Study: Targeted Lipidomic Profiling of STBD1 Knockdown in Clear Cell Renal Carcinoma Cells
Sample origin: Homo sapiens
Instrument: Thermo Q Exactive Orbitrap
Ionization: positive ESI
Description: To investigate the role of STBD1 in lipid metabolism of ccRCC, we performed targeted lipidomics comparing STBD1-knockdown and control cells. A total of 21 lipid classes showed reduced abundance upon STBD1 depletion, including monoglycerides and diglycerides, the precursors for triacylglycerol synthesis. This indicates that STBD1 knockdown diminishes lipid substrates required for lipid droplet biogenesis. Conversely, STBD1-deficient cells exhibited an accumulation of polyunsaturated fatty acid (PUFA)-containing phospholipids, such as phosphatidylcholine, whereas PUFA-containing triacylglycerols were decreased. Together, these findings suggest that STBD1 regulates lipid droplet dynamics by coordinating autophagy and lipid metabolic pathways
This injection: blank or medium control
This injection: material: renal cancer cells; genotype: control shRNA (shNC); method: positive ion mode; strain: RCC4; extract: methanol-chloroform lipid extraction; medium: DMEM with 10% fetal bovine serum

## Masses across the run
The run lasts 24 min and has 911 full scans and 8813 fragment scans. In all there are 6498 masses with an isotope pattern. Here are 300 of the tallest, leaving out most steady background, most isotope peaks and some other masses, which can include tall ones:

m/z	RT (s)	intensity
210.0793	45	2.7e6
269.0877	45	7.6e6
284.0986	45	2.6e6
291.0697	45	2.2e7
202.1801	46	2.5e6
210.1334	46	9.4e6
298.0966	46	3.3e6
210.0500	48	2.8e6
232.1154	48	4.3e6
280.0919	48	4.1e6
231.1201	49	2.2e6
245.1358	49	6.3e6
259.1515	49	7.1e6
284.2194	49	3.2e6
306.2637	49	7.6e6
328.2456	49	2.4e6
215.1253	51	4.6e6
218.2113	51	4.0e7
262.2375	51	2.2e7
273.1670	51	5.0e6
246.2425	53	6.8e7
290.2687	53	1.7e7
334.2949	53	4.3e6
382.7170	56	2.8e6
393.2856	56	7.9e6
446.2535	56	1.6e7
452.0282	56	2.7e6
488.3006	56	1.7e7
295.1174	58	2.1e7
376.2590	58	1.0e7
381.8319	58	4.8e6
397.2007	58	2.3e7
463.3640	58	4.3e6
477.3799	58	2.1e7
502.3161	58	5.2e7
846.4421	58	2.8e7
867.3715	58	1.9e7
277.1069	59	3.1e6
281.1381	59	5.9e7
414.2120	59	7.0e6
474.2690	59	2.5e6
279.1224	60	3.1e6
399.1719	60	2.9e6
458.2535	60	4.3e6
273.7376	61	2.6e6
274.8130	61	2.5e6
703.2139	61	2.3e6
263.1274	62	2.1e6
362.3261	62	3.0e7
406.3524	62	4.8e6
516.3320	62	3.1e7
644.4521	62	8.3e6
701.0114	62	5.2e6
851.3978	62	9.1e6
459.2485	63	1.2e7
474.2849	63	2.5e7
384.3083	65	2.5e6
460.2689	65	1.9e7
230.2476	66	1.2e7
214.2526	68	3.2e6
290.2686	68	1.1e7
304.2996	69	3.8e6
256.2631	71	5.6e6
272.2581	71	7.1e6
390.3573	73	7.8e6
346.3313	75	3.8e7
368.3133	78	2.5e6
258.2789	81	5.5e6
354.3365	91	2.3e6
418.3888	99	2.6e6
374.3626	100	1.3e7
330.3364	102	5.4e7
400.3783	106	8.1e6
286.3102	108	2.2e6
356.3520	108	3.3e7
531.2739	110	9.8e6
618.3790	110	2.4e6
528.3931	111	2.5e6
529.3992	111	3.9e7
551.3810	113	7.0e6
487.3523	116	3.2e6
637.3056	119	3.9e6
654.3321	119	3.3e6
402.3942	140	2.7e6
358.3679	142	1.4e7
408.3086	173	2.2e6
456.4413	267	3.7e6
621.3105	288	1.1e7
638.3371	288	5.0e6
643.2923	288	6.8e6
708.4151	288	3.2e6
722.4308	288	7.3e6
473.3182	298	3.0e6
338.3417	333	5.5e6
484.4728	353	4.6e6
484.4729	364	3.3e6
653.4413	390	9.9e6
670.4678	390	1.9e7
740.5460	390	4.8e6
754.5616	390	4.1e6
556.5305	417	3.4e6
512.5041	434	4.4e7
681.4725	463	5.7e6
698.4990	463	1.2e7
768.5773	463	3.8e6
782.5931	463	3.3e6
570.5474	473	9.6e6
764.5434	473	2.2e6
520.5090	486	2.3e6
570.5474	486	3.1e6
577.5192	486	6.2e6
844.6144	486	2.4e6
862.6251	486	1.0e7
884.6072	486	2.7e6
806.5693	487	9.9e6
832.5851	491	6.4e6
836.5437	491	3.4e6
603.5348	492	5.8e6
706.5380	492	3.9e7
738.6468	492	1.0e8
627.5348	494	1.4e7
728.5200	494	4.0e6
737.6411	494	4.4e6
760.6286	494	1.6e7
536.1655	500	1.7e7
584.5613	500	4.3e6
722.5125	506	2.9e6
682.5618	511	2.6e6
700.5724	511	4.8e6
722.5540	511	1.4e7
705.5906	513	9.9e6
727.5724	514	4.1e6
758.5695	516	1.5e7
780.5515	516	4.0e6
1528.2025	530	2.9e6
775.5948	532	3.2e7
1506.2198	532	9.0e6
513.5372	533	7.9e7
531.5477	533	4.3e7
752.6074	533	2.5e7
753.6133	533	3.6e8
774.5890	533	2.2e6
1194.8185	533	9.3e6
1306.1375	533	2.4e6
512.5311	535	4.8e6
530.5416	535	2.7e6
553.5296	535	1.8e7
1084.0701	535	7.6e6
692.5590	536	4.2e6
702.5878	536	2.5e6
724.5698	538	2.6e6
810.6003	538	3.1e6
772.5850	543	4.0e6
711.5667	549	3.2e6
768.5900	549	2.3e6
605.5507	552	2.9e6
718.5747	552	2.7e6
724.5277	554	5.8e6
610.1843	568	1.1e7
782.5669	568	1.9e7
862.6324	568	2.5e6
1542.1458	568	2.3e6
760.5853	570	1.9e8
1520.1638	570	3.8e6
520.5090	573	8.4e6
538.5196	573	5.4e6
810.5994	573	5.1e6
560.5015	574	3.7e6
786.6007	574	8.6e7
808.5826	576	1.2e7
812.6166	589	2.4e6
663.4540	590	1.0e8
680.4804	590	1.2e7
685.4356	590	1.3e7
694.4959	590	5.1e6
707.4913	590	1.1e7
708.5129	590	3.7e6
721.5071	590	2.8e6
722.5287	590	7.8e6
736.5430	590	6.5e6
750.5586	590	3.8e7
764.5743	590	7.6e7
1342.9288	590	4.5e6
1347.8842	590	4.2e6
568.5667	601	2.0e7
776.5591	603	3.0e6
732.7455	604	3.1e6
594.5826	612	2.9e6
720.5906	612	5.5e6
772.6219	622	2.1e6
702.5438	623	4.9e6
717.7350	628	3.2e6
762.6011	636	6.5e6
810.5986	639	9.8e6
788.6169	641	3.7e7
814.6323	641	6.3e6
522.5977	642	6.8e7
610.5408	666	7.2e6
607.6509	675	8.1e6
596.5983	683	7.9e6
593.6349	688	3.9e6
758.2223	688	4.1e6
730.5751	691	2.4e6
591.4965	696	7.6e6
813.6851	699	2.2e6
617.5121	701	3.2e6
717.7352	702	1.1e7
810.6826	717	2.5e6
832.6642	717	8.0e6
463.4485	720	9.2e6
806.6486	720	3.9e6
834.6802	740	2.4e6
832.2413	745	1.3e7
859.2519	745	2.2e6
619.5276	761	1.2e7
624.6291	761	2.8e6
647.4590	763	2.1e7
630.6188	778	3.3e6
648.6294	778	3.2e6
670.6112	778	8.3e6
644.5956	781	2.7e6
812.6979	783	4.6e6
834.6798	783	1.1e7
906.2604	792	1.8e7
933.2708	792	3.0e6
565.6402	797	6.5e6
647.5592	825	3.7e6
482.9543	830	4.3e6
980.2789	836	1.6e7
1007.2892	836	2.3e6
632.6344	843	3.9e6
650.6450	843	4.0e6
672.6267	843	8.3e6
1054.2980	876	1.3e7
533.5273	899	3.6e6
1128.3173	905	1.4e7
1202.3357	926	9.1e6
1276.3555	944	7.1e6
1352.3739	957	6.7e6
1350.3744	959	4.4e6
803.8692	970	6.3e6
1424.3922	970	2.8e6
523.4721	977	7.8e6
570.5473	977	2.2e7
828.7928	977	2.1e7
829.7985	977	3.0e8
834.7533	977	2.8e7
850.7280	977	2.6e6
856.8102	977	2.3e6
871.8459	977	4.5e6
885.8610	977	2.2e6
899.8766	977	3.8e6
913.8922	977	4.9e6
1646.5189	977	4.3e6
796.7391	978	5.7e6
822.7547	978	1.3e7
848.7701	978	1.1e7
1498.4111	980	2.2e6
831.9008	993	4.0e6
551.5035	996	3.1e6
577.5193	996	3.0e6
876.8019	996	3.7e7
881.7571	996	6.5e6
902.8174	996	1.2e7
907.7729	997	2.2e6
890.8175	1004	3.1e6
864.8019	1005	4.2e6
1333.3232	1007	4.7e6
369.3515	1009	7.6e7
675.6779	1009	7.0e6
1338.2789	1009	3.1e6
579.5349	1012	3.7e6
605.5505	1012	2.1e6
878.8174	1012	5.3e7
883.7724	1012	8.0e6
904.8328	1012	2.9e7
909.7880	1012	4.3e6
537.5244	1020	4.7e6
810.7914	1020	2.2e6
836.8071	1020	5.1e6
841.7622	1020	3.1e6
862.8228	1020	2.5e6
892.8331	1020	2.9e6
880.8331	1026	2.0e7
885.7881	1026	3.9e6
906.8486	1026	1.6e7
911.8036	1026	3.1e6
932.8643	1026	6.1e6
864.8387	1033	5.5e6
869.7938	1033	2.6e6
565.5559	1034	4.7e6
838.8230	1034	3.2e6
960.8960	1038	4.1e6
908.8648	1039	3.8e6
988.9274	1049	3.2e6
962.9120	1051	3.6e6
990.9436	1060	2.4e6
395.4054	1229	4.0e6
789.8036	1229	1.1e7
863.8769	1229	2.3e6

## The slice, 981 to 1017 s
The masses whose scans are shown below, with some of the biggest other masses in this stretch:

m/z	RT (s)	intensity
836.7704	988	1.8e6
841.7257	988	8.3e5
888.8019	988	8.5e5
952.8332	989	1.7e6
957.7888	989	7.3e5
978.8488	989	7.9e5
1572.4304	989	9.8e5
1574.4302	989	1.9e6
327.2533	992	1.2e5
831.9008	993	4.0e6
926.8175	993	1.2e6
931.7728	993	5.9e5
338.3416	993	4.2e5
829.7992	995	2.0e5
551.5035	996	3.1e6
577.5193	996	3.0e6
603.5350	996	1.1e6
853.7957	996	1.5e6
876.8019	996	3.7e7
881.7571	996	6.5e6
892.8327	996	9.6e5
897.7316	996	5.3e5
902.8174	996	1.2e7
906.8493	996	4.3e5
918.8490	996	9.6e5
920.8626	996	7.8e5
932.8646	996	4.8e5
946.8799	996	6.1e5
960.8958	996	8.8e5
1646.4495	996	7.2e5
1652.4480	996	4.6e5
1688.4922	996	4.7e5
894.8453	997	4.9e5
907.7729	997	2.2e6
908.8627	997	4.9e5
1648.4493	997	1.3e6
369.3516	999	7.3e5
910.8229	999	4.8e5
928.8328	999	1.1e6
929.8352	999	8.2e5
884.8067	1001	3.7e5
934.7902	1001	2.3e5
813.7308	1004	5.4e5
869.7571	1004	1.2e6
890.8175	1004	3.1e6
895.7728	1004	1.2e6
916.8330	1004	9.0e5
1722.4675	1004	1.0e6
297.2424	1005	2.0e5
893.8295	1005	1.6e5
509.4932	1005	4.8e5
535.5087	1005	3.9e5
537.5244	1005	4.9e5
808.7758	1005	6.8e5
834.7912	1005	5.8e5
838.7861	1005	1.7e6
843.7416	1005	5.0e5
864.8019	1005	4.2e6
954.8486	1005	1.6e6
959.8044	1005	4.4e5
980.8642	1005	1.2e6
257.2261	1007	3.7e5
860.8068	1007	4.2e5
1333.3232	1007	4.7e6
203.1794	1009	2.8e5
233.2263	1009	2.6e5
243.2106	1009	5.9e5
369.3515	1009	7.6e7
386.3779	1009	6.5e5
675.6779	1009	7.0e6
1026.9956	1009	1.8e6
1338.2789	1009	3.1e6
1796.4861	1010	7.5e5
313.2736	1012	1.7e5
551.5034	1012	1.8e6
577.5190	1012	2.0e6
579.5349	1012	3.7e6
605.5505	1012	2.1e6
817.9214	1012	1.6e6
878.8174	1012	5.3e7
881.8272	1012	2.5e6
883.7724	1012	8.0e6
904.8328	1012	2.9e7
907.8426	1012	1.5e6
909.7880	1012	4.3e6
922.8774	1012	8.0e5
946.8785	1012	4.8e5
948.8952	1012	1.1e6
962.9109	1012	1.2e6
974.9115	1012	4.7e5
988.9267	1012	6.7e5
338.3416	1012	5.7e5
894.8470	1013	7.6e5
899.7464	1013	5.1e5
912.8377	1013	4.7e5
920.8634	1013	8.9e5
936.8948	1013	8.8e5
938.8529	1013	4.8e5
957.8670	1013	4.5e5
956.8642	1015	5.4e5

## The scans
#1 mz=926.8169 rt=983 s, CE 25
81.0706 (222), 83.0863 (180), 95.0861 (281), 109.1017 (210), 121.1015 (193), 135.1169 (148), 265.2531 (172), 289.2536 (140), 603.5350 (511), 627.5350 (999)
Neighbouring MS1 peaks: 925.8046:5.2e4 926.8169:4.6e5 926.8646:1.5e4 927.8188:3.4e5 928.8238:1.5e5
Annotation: Level 3: TG 56:5 | C59H104O6 | [M+NH4]+.
Peak formulas, by exact mass: m/z 81.0706 C6H9+ | m/z 83.0863 C6H11+ | m/z 95.0861 C7H11+ | m/z 109.1017 C8H13+ | m/z 121.1015 C9H13+ | m/z 135.1169 C10H15+ | m/z 265.2531 C18H33O+ | m/z 289.2536 C20H33O+

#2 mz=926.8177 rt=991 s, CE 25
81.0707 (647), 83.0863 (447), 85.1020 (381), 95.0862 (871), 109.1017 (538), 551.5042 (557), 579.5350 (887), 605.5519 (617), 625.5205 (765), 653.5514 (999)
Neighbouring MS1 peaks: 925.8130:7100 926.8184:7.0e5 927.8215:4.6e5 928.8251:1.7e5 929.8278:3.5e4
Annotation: Ion formula C59H108NO6+; adduct and structure open. Likely class: Glycerolipids.
Peak formulas, by exact mass: m/z 81.0707 C6H9+ | m/z 83.0863 C6H11+ | m/z 85.1020 C6H13+ | m/z 95.0862 C7H11+ | m/z 109.1017 C8H13+ | m/z 605.5519 C39H73O4+ | m/z 625.5205 C41H69O4+

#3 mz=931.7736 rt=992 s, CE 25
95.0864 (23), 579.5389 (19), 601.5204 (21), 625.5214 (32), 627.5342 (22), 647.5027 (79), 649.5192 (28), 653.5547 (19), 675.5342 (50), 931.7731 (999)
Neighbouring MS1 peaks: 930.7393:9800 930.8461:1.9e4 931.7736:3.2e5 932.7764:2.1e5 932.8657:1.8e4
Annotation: Comes out with scan 1, and the two masses fit one molecule, C59H104O6, as [M+NH4]+ there and [M+Na]+ here. The ion is then C59H104NaO6+.
Peak formulas, by exact mass: m/z 95.0864 C7H11+ | m/z 579.5389 C37H71O4+ | m/z 627.5342 C39H72NaO4+ | m/z 647.5027 C41H68NaO4+ | m/z 649.5192 C41H70NaO4+ | m/z 653.5547 C43H73O4+ | m/z 675.5342 C43H72NaO4+ | m/z 931.7731 C59H104NaO6+ (precursor)

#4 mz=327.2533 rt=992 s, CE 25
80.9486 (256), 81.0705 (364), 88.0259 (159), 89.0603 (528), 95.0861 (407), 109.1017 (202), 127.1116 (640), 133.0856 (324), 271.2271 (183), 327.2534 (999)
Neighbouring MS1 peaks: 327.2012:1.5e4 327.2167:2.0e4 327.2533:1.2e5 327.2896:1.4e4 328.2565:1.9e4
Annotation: Ion formula C19H35O4+; adduct and structure open.
Peak formulas, by exact mass: m/z 81.0705 C6H9+ | m/z 95.0861 C7H11+ | m/z 109.1017 C8H13+ | m/z 127.1116 C8H15O+ | m/z 327.2534 C19H35O4+ (precursor)

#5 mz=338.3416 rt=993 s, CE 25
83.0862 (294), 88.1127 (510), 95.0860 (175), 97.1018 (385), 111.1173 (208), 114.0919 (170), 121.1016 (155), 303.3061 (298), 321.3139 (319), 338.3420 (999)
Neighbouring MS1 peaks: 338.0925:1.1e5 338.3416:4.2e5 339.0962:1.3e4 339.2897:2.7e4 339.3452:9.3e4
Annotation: Ion C22H44NO+, likely [M+H]+ of C22H43NO; structure open. Likely class: Fatty Acyls.
Peak formulas, by exact mass: m/z 83.0862 C6H11+ | m/z 88.1127 C5H14N+ | m/z 95.0860 C7H11+ | m/z 97.1018 C7H13+ | m/z 111.1173 C8H15+ | m/z 114.0919 C6H12NO+ | m/z 121.1016 C9H13+ | m/z 303.3061 C22H39+ loss of H2O + NH3 | m/z 338.3420 C22H44NO+ (precursor)

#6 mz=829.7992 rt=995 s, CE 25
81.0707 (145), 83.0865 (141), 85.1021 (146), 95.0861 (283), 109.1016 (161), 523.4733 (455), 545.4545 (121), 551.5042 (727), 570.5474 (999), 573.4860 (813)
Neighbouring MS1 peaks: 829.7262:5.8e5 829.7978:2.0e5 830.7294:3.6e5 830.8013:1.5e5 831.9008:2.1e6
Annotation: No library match. No confident formula. By mass alone: 109.1016 C8H13+, 95.0861 C7H11+, 85.1021 C6H13+, 83.0865 C6H11+, 81.0707 C6H9+. The spectrum may be mixed.

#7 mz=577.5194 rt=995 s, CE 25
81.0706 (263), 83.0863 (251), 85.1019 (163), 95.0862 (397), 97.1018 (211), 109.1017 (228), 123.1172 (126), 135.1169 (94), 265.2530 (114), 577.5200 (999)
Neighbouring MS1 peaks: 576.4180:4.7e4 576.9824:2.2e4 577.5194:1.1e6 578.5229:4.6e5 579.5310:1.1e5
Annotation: Ion formula C37H69O4+; adduct and structure open. Likely class: Glycerolipids.
Peak formulas, by exact mass: m/z 81.0706 C6H9+ | m/z 83.0863 C6H11+ | m/z 85.1019 C6H13+ | m/z 95.0862 C7H11+ | m/z 97.1018 C7H13+ | m/z 109.1017 C8H13+ | m/z 123.1172 C9H15+ | m/z 135.1169 C10H15+ | m/z 577.5200 C37H69O4+ (precursor)

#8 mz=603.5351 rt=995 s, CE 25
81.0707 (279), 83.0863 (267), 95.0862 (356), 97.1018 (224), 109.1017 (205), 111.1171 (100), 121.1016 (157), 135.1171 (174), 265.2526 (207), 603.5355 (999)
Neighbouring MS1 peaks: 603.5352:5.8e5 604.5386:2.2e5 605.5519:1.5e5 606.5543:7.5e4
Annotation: Ion formula C39H71O4+; adduct and structure open. Likely class: Glycerolipids.
Peak formulas, by exact mass: m/z 81.0707 C6H9+ | m/z 83.0863 C6H11+ | m/z 95.0862 C7H11+ | m/z 97.1018 C7H13+ | m/z 109.1017 C8H13+ | m/z 111.1171 C8H15+ | m/z 121.1016 C9H13+ | m/z 135.1171 C10H15+ | m/z 603.5355 C39H71O4+ (precursor)

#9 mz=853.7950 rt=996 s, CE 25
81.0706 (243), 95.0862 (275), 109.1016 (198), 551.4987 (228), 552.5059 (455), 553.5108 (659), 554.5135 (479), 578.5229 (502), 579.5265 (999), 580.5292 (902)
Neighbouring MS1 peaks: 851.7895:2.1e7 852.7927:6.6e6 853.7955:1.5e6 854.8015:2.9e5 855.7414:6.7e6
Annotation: Tentative composition C52H105N2O6+. This ion alone may not settle the call.
Peak formulas, by exact mass: m/z 81.0706 C6H9+ | m/z 95.0862 C7H11+ | m/z 109.1016 C8H13+

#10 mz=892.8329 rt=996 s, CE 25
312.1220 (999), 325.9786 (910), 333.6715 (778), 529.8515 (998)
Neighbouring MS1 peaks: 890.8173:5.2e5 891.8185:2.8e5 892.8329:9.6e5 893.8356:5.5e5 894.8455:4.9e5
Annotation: Tentative composition C56H110NO6+. This scan alone may not settle the call. Some main peaks are unassigned, so the spectrum may be mixed.

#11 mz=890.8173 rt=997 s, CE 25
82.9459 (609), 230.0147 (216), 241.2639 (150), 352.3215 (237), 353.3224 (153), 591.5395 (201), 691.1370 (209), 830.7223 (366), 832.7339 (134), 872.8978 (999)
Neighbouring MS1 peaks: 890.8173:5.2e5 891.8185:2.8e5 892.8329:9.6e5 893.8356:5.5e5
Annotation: Tentative composition C56H108NO6+. Some main peaks are unassigned, so the spectrum may be mixed.

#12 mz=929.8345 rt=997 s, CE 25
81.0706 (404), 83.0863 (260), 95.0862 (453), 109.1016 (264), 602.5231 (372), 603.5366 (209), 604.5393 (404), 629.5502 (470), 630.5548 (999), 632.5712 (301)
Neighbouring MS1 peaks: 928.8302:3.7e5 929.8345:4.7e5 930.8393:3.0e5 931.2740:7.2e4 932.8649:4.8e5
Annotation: Ion formula C59H110NO6+; adduct and structure open. What was isolated is the M+1 isotope of that ion.

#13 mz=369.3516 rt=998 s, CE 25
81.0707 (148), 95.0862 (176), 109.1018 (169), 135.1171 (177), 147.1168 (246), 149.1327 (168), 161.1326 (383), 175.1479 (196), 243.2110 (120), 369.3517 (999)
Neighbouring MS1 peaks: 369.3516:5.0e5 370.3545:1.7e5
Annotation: [M+H-H2O]+ of C27H46O; best candidate, uncertain: Cholesterol, CC(C)CCCC(C)C1CCC2C3CC=C4CC(O)CCC4(C)C3CCC12C. Likely class: Steroids and steroid derivatives.
Ranked candidates for C27H46O [M+H-H2O]+: Cholesterol, CC(C)CCCC(C)C1CCC2C3CC=C4CC(O)CCC4(C)C3CCC12C, p=0.54 | not listed, p=0.46
Peak formulas, by exact mass: m/z 81.0707 C6H9+ | m/z 95.0862 C7H11+ | m/z 109.1018 C8H13+ | m/z 135.1171 C10H15+ | m/z 147.1168 C11H15+ | m/z 149.1327 C11H17+ | m/z 161.1326 C12H17+ | m/z 369.3517 C27H45+ (precursor)

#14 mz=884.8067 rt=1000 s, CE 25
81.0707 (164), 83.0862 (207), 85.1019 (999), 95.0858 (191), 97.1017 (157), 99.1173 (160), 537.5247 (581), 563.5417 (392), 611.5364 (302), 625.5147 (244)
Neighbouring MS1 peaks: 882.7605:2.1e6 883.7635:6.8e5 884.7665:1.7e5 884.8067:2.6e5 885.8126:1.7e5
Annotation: Tentative composition C57H106NO5+.
Peak formulas, by exact mass: m/z 81.0707 C6H9+ | m/z 83.0862 C6H11+ | m/z 85.1019 C6H13+ | m/z 95.0858 C7H11+ | m/z 97.1017 C7H13+ | m/z 99.1173 C7H15+ | m/z 563.5417 C37H71O3+

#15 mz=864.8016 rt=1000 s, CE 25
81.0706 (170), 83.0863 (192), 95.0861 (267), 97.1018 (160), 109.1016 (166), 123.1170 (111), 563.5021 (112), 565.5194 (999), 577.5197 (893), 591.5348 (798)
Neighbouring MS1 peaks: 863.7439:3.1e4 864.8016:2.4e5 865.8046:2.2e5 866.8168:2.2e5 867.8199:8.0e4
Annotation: Level 3: TG 51:1 | C54H102O6 | [M+NH4]+. Only the total of carbons and double bonds is known.
Peak formulas, by exact mass: m/z 81.0706 C6H9+ | m/z 83.0863 C6H11+ | m/z 95.0861 C7H11+ | m/z 97.1018 C7H13+ | m/z 109.1016 C8H13+ | m/z 123.1170 C9H15+

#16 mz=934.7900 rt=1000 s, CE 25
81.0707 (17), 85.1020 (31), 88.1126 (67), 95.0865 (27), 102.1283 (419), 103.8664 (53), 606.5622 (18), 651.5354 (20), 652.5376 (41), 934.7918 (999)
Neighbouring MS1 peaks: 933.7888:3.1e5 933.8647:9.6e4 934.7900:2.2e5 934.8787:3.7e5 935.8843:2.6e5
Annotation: Ion formula C59H106NaO6+; adduct and structure open. What was isolated is the M+1 isotope of that ion. The spectrum may be mixed.

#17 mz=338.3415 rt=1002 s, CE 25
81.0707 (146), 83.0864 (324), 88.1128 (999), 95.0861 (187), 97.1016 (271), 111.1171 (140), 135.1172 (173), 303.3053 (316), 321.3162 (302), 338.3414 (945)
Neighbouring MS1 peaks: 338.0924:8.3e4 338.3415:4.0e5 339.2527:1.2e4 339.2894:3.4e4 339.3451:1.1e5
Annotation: Level 4: C22H43NO | [M+H]+.
Peak formulas, by exact mass: m/z 81.0707 C6H9+ | m/z 83.0864 C6H11+ | m/z 88.1128 C5H14N+ | m/z 95.0861 C7H11+ | m/z 97.1016 C7H13+ | m/z 111.1171 C8H15+ | m/z 135.1172 C10H15+ | m/z 303.3053 C22H39+ loss of H2O + NH3 | m/z 321.3162 C22H41O+ loss of NH3 | m/z 338.3414 C22H44NO+ (precursor)

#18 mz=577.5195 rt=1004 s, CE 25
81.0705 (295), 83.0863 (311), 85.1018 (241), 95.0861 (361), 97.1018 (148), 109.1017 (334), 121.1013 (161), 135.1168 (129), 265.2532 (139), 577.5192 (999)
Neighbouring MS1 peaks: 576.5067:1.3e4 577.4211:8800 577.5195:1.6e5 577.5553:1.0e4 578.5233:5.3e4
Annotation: Ion formula C37H69O4+; adduct and structure open. Likely class: Glycerolipids.
Peak formulas, by exact mass: m/z 81.0705 C6H9+ | m/z 83.0863 C6H11+ | m/z 85.1018 C6H13+ | m/z 95.0861 C7H11+ | m/z 97.1018 C7H13+ | m/z 109.1017 C8H13+ | m/z 121.1013 C9H13+ | m/z 135.1168 C10H15+ | m/z 265.2532 C18H33O+ | m/z 577.5192 C37H69O4+ (precursor)

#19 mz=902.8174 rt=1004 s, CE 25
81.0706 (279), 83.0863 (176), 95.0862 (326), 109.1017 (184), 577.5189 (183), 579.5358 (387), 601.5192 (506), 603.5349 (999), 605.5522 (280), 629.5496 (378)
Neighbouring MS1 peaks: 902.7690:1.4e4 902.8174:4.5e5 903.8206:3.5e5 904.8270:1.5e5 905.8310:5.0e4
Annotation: Level 3: TG 54:3 | C57H104O6 | [M+NH4]+.
Peak formulas, by exact mass: m/z 81.0706 C6H9+ | m/z 83.0863 C6H11+ | m/z 95.0862 C7H11+ | m/z 109.1017 C8H13+ | m/z 579.5358 C37H71O4+ | m/z 605.5522 C39H73O4+

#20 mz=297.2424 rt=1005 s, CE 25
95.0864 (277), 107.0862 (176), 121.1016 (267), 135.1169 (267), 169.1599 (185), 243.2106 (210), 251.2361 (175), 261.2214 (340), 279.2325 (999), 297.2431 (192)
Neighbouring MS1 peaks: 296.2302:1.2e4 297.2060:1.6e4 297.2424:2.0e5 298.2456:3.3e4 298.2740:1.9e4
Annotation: Ion formula C18H33O3+; adduct and structure open.
Peak formulas, by exact mass: m/z 95.0864 C7H11+ | m/z 107.0862 C8H11+ | m/z 121.1016 C9H13+ | m/z 135.1169 C10H15+ | m/z 169.1599 C11H21O+ | m/z 279.2325 C18H31O2+ loss of H2O | m/z 297.2431 C18H33O3+ (precursor)

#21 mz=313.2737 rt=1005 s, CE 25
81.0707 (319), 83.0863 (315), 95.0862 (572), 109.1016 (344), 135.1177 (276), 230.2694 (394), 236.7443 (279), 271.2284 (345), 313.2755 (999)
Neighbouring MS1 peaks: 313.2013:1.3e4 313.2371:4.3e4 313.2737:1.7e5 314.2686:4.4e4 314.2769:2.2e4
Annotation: Tentative composition C19H37O3+.
Peak formulas, by exact mass: m/z 81.0707 C6H9+ | m/z 83.0863 C6H11+ | m/z 95.0862 C7H11+ | m/z 109.1016 C8H13+ | m/z 135.1177 C10H15+ | m/z 271.2284 C16H31O3+ loss of C3H6 | m/z 313.2755 C19H37O3+ (precursor)

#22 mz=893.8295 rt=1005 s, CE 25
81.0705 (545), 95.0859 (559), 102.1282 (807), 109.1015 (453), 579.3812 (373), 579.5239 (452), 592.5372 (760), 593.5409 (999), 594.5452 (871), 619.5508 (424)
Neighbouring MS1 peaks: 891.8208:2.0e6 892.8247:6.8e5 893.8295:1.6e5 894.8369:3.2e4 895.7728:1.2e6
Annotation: Ion formula C55H109N2O6+; adduct and structure open. This ion alone may not settle the call.
Peak formulas, by exact mass: m/z 81.0705 C6H9+ | m/z 95.0859 C7H11+ | m/z 102.1282 C6H16N+ | m/z 109.1015 C8H13+

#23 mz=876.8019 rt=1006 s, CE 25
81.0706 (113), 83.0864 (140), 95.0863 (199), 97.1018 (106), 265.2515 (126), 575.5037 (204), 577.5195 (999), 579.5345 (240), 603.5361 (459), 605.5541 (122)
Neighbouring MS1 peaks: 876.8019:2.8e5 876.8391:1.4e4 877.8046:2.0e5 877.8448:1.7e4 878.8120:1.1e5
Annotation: Lipid: TG 52:2 (C55H102O6, [M+NH4]+).
Peak formulas, by exact mass: m/z 81.0706 C6H9+ | m/z 83.0864 C6H11+ | m/z 95.0863 C7H11+ | m/z 97.1018 C7H13+ | m/z 603.5361 C39H71O4+ | m/z 605.5541 C39H73O4+

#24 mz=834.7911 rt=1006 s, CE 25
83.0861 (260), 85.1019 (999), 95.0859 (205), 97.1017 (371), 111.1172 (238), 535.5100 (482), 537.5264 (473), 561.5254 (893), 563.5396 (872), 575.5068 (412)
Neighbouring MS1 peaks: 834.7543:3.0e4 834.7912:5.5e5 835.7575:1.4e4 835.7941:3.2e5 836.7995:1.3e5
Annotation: Ion C53H104NO5+, likely [M+NH4]+ of C53H100O5; structure open. Likely class: Glycerolipids.
Peak formulas, by exact mass: m/z 83.0861 C6H11+ | m/z 85.1019 C6H13+ | m/z 95.0859 C7H11+ | m/z 97.1017 C7H13+ | m/z 111.1172 C8H15+ | m/z 535.5100 C35H67O3+ | m/z 537.5264 C35H69O3+ | m/z 561.5254 C37H69O3+

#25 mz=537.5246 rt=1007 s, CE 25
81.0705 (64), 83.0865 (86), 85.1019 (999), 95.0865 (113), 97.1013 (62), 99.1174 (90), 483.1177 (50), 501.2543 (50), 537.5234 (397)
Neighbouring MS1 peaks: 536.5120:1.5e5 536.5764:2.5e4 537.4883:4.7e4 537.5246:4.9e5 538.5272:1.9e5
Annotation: Comes out with scan 24, which has this ion among its fragments, so it may be a piece broken off in the ion source. Without that clue: Formula only (level 4): ion C35H69O3+; adduct uncertain.
Peak formulas, by exact mass: m/z 81.0705 C6H9+ | m/z 83.0865 C6H11+ | m/z 85.1019 C6H13+ | m/z 95.0865 C7H11+ | m/z 97.1013 C7H13+ | m/z 99.1174 C7H15+ | m/z 537.5234 C35H69O3+ (precursor)

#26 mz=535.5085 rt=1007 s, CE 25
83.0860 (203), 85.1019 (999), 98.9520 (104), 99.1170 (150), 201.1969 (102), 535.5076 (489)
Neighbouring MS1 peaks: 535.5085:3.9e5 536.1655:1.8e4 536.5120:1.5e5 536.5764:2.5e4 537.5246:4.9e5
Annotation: Appears at about the same time as scan 24, whose fragments include this mass, so it may be a piece broken off in the ion source. Going by this scan only: Tentative composition C35H67O3+.
Peak formulas, by exact mass: m/z 83.0860 C6H11+ | m/z 85.1019 C6H13+ | m/z 99.1170 C7H15+ | m/z 535.5076 C35H67O3+ (precursor)

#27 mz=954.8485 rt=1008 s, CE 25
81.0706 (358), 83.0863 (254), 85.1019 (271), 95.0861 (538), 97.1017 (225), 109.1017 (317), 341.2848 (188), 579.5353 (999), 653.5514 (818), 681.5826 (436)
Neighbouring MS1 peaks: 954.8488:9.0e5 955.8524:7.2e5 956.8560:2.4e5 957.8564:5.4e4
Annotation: Level 3: TG 58:5 | C61H108O6 | [M+NH4]+.
Peak formulas, by exact mass: m/z 81.0706 C6H9+ | m/z 83.0863 C6H11+ | m/z 85.1019 C6H13+ | m/z 95.0861 C7H11+ | m/z 97.1017 C7H13+ | m/z 109.1017 C8H13+ | m/z 341.2848 C24H37O+

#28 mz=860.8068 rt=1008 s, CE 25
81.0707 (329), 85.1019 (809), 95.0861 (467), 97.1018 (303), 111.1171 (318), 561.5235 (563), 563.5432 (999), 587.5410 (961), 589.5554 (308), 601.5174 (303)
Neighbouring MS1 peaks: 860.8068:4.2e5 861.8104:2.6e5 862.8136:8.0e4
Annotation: Tentative composition C55H106NO5+.
Peak formulas, by exact mass: m/z 81.0707 C6H9+ | m/z 85.1019 C6H13+ | m/z 95.0861 C7H11+ | m/z 97.1018 C7H13+ | m/z 111.1171 C8H15+ | m/z 563.5432 C37H71O3+ | m/z 587.5410 C39H71O3+

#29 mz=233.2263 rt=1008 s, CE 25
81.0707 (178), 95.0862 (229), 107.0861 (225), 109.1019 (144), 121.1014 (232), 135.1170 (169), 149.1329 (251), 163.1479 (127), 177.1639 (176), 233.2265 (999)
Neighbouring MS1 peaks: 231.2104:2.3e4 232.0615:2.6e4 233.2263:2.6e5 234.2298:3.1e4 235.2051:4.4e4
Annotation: Ion formula C17H29+; adduct and structure open.
Peak formulas, by exact mass: m/z 81.0707 C6H9+ | m/z 95.0862 C7H11+ | m/z 107.0861 C8H11+ | m/z 109.1019 C8H13+ | m/z 121.1014 C9H13+ | m/z 135.1170 C10H15+ loss of C7H14 | m/z 149.1329 C11H17+ loss of C6H12 | m/z 177.1639 C13H21+ loss of C4H8 | m/z 233.2265 C17H29+ (precursor)

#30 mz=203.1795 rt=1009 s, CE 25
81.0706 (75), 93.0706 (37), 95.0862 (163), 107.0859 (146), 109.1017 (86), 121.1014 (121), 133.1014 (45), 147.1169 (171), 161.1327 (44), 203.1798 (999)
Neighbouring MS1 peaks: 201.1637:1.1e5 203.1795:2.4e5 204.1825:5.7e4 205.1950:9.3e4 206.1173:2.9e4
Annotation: Ion formula C15H23+; adduct and structure open.
Peak formulas, by exact mass: m/z 81.0706 C6H9+ | m/z 93.0706 C7H9+ | m/z 95.0862 C7H11+ | m/z 107.0859 C8H11+ loss of C7H12 | m/z 109.1017 C8H13+ loss of C7H10 | m/z 121.1014 C9H13+ loss of C6H10 | m/z 133.1014 C10H13+ loss of C5H10 | m/z 147.1169 C11H15+ loss of C4H8 | m/z 161.1327 C12H17+ loss of C3H6 | m/z 203.1798 C15H23+ (precursor)

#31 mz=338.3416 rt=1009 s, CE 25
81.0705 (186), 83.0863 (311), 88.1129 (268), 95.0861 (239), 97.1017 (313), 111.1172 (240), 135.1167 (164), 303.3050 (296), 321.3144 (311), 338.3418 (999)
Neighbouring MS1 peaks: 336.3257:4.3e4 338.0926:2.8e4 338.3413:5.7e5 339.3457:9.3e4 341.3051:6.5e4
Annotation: Ion C22H44NO+, likely [M+H]+ of C22H43NO; structure open. Likely class: Fatty Acyls.
Peak formulas, by exact mass: m/z 81.0705 C6H9+ | m/z 83.0863 C6H11+ | m/z 88.1129 C5H14N+ | m/z 95.0861 C7H11+ | m/z 97.1017 C7H13+ | m/z 111.1172 C8H15+ | m/z 135.1167 C10H15+ | m/z 338.3418 C22H44NO+ (precursor)

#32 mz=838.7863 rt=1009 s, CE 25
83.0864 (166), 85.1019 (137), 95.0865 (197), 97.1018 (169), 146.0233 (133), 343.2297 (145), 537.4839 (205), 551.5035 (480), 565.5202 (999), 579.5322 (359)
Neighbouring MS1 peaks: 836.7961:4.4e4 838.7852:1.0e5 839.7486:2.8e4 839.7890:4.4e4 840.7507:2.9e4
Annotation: Lipid: TG 49:0 (C52H100O6, [M+NH4]+). Only the total of carbons and double bonds is known.
Peak formulas, by exact mass: m/z 83.0864 C6H11+ | m/z 85.1019 C6H13+ | m/z 95.0865 C7H11+ | m/z 97.1018 C7H13+ | m/z 565.5202 C36H69O4+

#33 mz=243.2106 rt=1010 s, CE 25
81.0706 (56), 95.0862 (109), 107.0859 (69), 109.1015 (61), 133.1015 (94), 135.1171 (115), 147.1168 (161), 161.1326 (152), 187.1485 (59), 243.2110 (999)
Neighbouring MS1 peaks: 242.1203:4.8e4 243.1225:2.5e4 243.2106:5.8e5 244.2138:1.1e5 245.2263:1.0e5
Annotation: Ion formula C18H27+; adduct and structure open.
Peak formulas, by exact mass: m/z 81.0706 C6H9+ | m/z 95.0862 C7H11+ | m/z 107.0859 C8H11+ | m/z 109.1015 C8H13+ | m/z 133.1015 C10H13+ | m/z 135.1171 C10H15+ | m/z 147.1168 C11H15+ loss of C7H12 | m/z 161.1326 C12H17+ loss of C6H10 | m/z 187.1485 C14H19+ loss of C4H8 | m/z 243.2110 C18H27+ (precursor)

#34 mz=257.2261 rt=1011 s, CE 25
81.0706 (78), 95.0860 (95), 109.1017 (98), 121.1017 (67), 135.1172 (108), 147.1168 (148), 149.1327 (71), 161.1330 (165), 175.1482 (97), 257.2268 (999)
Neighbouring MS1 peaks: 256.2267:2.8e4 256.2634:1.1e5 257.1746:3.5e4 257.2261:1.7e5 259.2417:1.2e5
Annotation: Ion formula C19H29+; adduct and structure open.
Ranked candidates: Androstane-3,17-diol, CC12CCC3C(CCC4CC(O)CCC43C)C1CCC2O as [M+H-2H2O]+, p=0.16 | CC12CCCC1C1CC=C3CC(O)CCC3(C)C1CC2 as [M+H-H2O]+, p=0.09 | CC12CCCC=C1CCC1C2CCC2(C)C(O)CCC12 as [M+H-H2O]+, p=0.09 | not listed, p=0.66
Peak formulas, by exact mass: m/z 81.0706 C6H9+ | m/z 95.0860 C7H11+ | m/z 109.1017 C8H13+ | m/z 121.1017 C9H13+ | m/z 135.1172 C10H15+ | m/z 147.1168 C11H15+ | m/z 149.1327 C11H17+ | m/z 161.1330 C12H17+ loss of C7H12 | m/z 175.1482 C13H19+ loss of C6H10 | m/z 257.2268 C19H29+ (precursor)

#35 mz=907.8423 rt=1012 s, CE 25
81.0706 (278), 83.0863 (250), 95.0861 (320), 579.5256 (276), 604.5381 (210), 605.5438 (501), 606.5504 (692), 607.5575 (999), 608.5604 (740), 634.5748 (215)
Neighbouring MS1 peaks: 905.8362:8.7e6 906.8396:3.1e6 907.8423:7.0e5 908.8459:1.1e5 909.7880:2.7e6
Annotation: Ion formula C56H111N2O6+; adduct and structure open. This ion alone may not settle the call.
Peak formulas, by exact mass: m/z 81.0706 C6H9+ | m/z 83.0863 C6H11+ | m/z 95.0861 C7H11+ | m/z 606.5504 C38H72NO4+

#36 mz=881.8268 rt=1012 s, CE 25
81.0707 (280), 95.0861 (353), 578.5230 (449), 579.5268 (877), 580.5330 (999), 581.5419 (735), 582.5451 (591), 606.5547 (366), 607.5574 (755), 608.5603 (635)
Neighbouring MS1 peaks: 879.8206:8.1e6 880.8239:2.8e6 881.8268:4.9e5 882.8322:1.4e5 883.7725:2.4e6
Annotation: Ion formula C54H109N2O6+; adduct and structure open. This ion alone may not settle the call.
Peak formulas, by exact mass: m/z 81.0707 C6H9+ | m/z 95.0861 C7H11+ | m/z 580.5330 C36H70NO4+

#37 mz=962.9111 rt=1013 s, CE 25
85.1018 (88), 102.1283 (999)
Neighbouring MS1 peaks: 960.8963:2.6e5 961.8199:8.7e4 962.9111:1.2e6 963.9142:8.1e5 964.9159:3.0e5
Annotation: Ion formula C61H120NO6+; adduct and structure open. Likely class: Glycerolipids.
Peak formulas, by exact mass: m/z 85.1018 C6H13+

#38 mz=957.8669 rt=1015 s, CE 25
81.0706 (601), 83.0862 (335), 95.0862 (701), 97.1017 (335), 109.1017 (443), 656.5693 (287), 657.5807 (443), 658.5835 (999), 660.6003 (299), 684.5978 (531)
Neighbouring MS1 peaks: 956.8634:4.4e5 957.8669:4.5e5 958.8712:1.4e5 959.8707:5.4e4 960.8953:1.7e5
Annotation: Ion formula C61H114NO6+; adduct and structure open. Likely class: Glycerolipids. What was isolated is the M+1 isotope of that ion.

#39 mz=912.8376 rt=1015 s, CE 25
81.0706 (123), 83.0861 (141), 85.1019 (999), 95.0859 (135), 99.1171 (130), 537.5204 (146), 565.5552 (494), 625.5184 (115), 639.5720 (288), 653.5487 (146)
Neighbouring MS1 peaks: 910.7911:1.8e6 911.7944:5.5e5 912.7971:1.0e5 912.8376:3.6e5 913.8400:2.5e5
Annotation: Tentative composition C59H110NO5+.
Peak formulas, by exact mass: m/z 81.0706 C6H9+ | m/z 83.0861 C6H11+ | m/z 85.1019 C6H13+ | m/z 95.0859 C7H11+ | m/z 99.1171 C7H15+

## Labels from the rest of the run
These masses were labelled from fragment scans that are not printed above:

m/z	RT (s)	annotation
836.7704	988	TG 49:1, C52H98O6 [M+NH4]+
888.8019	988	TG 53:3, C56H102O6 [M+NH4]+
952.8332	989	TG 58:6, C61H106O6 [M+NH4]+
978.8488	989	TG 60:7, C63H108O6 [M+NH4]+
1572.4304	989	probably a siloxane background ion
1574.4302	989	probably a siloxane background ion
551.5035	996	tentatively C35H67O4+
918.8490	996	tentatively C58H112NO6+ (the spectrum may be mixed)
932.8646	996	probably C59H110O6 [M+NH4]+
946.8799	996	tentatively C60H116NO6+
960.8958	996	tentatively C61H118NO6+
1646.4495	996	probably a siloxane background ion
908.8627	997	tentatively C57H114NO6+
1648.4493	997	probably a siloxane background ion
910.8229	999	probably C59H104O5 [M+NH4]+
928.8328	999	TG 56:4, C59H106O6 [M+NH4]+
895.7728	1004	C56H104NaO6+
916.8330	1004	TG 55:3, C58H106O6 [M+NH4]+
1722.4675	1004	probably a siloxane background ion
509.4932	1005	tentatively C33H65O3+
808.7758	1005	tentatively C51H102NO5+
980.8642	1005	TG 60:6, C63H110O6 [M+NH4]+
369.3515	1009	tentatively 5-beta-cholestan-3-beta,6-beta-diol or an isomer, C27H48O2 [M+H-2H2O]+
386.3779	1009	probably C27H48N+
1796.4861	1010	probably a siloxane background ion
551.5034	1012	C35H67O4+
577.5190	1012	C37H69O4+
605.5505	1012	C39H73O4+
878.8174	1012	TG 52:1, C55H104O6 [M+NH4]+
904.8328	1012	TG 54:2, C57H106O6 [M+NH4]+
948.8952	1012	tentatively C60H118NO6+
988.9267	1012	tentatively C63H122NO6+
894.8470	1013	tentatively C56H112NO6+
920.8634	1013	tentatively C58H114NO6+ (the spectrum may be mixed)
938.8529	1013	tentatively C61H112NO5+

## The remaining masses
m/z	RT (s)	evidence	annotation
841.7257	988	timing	probably [M+Na]+ of the molecule that gives 836.7704 (TG 49:1)
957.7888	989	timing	probably [M+Na]+ of the molecule that gives 952.8332 (TG 58:6)
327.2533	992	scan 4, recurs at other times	C19H35O4+ (perhaps background, or a peak's tail)
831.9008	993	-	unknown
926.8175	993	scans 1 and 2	TG 56:5, C59H104O6 [M+NH4]+
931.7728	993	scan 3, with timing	probably [M+Na]+ of the molecule that gives 926.8175 (TG 56:5)
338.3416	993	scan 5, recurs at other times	probably C22H43NO [M+H]+ (perhaps background, or a peak's tail)
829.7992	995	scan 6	unknown
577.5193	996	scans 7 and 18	C37H69O4+
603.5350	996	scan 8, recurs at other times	C39H71O4+ (perhaps background, or a peak's tail)
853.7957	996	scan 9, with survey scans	probably an isotope peak of 850.7861, and not the ion that its scan alone suggests
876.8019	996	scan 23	TG 52:2, C55H102O6 [M+NH4]+
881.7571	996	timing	probably [M+Na]+ of the molecule that gives 876.8019 (TG 52:2)
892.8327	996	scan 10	tentatively C56H110NO6+ (the spectrum may be mixed)
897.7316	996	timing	probably [M+K]+ of the molecule that gives 876.8019 (TG 52:2)
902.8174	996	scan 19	TG 54:3, C57H104O6 [M+NH4]+
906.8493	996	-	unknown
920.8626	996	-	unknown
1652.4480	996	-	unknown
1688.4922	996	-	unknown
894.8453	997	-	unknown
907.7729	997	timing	probably [M+Na]+ of the molecule that gives 902.8174 (TG 54:3)
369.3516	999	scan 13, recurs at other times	tentatively Cholesterol, C27H46O [M+H-H2O]+ (perhaps background, or a peak's tail)
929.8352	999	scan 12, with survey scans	probably an isotope peak of 928.8328
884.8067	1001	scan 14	tentatively C57H106NO5+
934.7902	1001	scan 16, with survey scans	probably an isotope peak of 933.7886
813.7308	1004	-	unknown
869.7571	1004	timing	probably [M+Na]+ of the molecule that gives 864.8019 (TG 51:1)
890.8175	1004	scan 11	tentatively C56H108NO6+ (the spectrum may be mixed)
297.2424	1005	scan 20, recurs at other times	C18H33O3+ (perhaps background, or a peak's tail)
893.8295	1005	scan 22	probably C55H109N2O6+
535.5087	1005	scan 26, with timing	C35H67O3+, probably an in-source fragment of the molecule that gives 834.7912 (C53H100O5)
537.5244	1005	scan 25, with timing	C35H69O3+, probably an in-source fragment of the molecule that gives 834.7912 (C53H100O5)
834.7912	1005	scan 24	probably C53H100O5 [M+NH4]+
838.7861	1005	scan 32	TG 49:0, C52H100O6 [M+NH4]+
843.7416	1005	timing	probably [M+Na]+ of the molecule that gives 838.7861 (TG 49:0)
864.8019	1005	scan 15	TG 51:1, C54H102O6 [M+NH4]+
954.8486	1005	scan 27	TG 58:5, C61H108O6 [M+NH4]+
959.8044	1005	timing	probably [M+Na]+ of the molecule that gives 954.8486 (TG 58:5)
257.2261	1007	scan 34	C19H29+
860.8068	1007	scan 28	tentatively C55H106NO5+
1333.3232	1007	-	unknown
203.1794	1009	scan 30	C15H23+
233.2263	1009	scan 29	C17H29+
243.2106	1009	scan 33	C18H27+
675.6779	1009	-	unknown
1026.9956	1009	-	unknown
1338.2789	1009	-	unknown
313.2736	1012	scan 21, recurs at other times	tentatively C19H37O3+ (perhaps background, or a peak's tail)
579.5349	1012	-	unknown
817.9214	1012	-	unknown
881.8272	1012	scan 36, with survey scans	probably an isotope peak of 878.8174, and not the ion that its scan alone suggests
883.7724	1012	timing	probably [M+Na]+ of the molecule that gives 878.8174 (TG 52:1)
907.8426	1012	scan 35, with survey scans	probably an isotope peak of 904.8328, and not the ion that its scan alone suggests
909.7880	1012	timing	probably [M+Na]+ of the molecule that gives 904.8328 (TG 54:2)
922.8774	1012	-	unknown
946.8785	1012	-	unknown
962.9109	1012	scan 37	C61H120NO6+
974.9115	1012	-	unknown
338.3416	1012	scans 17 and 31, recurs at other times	probably C22H43NO [M+H]+ (perhaps background, or a peak's tail)
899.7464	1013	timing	probably [M+K]+ of the molecule that gives 878.8174 (TG 52:1)
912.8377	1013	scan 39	tentatively C59H110NO5+
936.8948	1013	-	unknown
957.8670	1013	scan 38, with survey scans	probably an isotope peak of 956.8642
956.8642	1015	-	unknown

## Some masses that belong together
- At 988 s, 2 masses probably come from one molecule, TG 49:1 (C52H98O6): 836.7704 [M+NH4]+ and 841.7257 [M+Na]+.
- At 989 s, 2 masses probably come from one molecule, TG 58:6 (C61H106O6): 952.8332 [M+NH4]+ and 957.7888 [M+Na]+.
- At 993 s, 2 masses probably come from one molecule, TG 56:5 (C59H104O6): 926.8175 [M+NH4]+ and 931.7728 [M+Na]+.
- At 996 s, 3 masses probably come from one molecule, TG 52:2 (C55H102O6): 876.8019 [M+NH4]+, 881.7571 [M+Na]+ and 897.7316 [M+K]+.
- At 996 s, 2 masses probably come from one molecule, TG 54:3 (C57H104O6): 902.8174 [M+NH4]+ and 907.7729 [M+Na]+.
- At 1005 s, 2 masses probably come from one molecule, TG 51:1 (C54H102O6): 864.8019 [M+NH4]+ and 869.7571 [M+Na]+.
- At 1005 s, 2 masses probably come from one molecule, TG 49:0 (C52H100O6): 838.7861 [M+NH4]+ and 843.7416 [M+Na]+.
- At 1005 s, 2 masses probably come from one molecule, TG 58:5 (C61H108O6): 954.8486 [M+NH4]+ and 959.8044 [M+Na]+.
- At 1005 s, 3 masses probably come from one molecule, C53H100O5: 834.7912 [M+NH4]+, 535.5087 fragment and 537.5244 fragment.
- At 1012 s, 3 masses probably come from one molecule, TG 52:1 (C55H104O6): 878.8174 [M+NH4]+, 883.7724 [M+Na]+ and 899.7464 [M+K]+.
- At 1012 s, 2 masses probably come from one molecule, TG 54:2 (C57H106O6): 904.8328 [M+NH4]+ and 909.7880 [M+Na]+.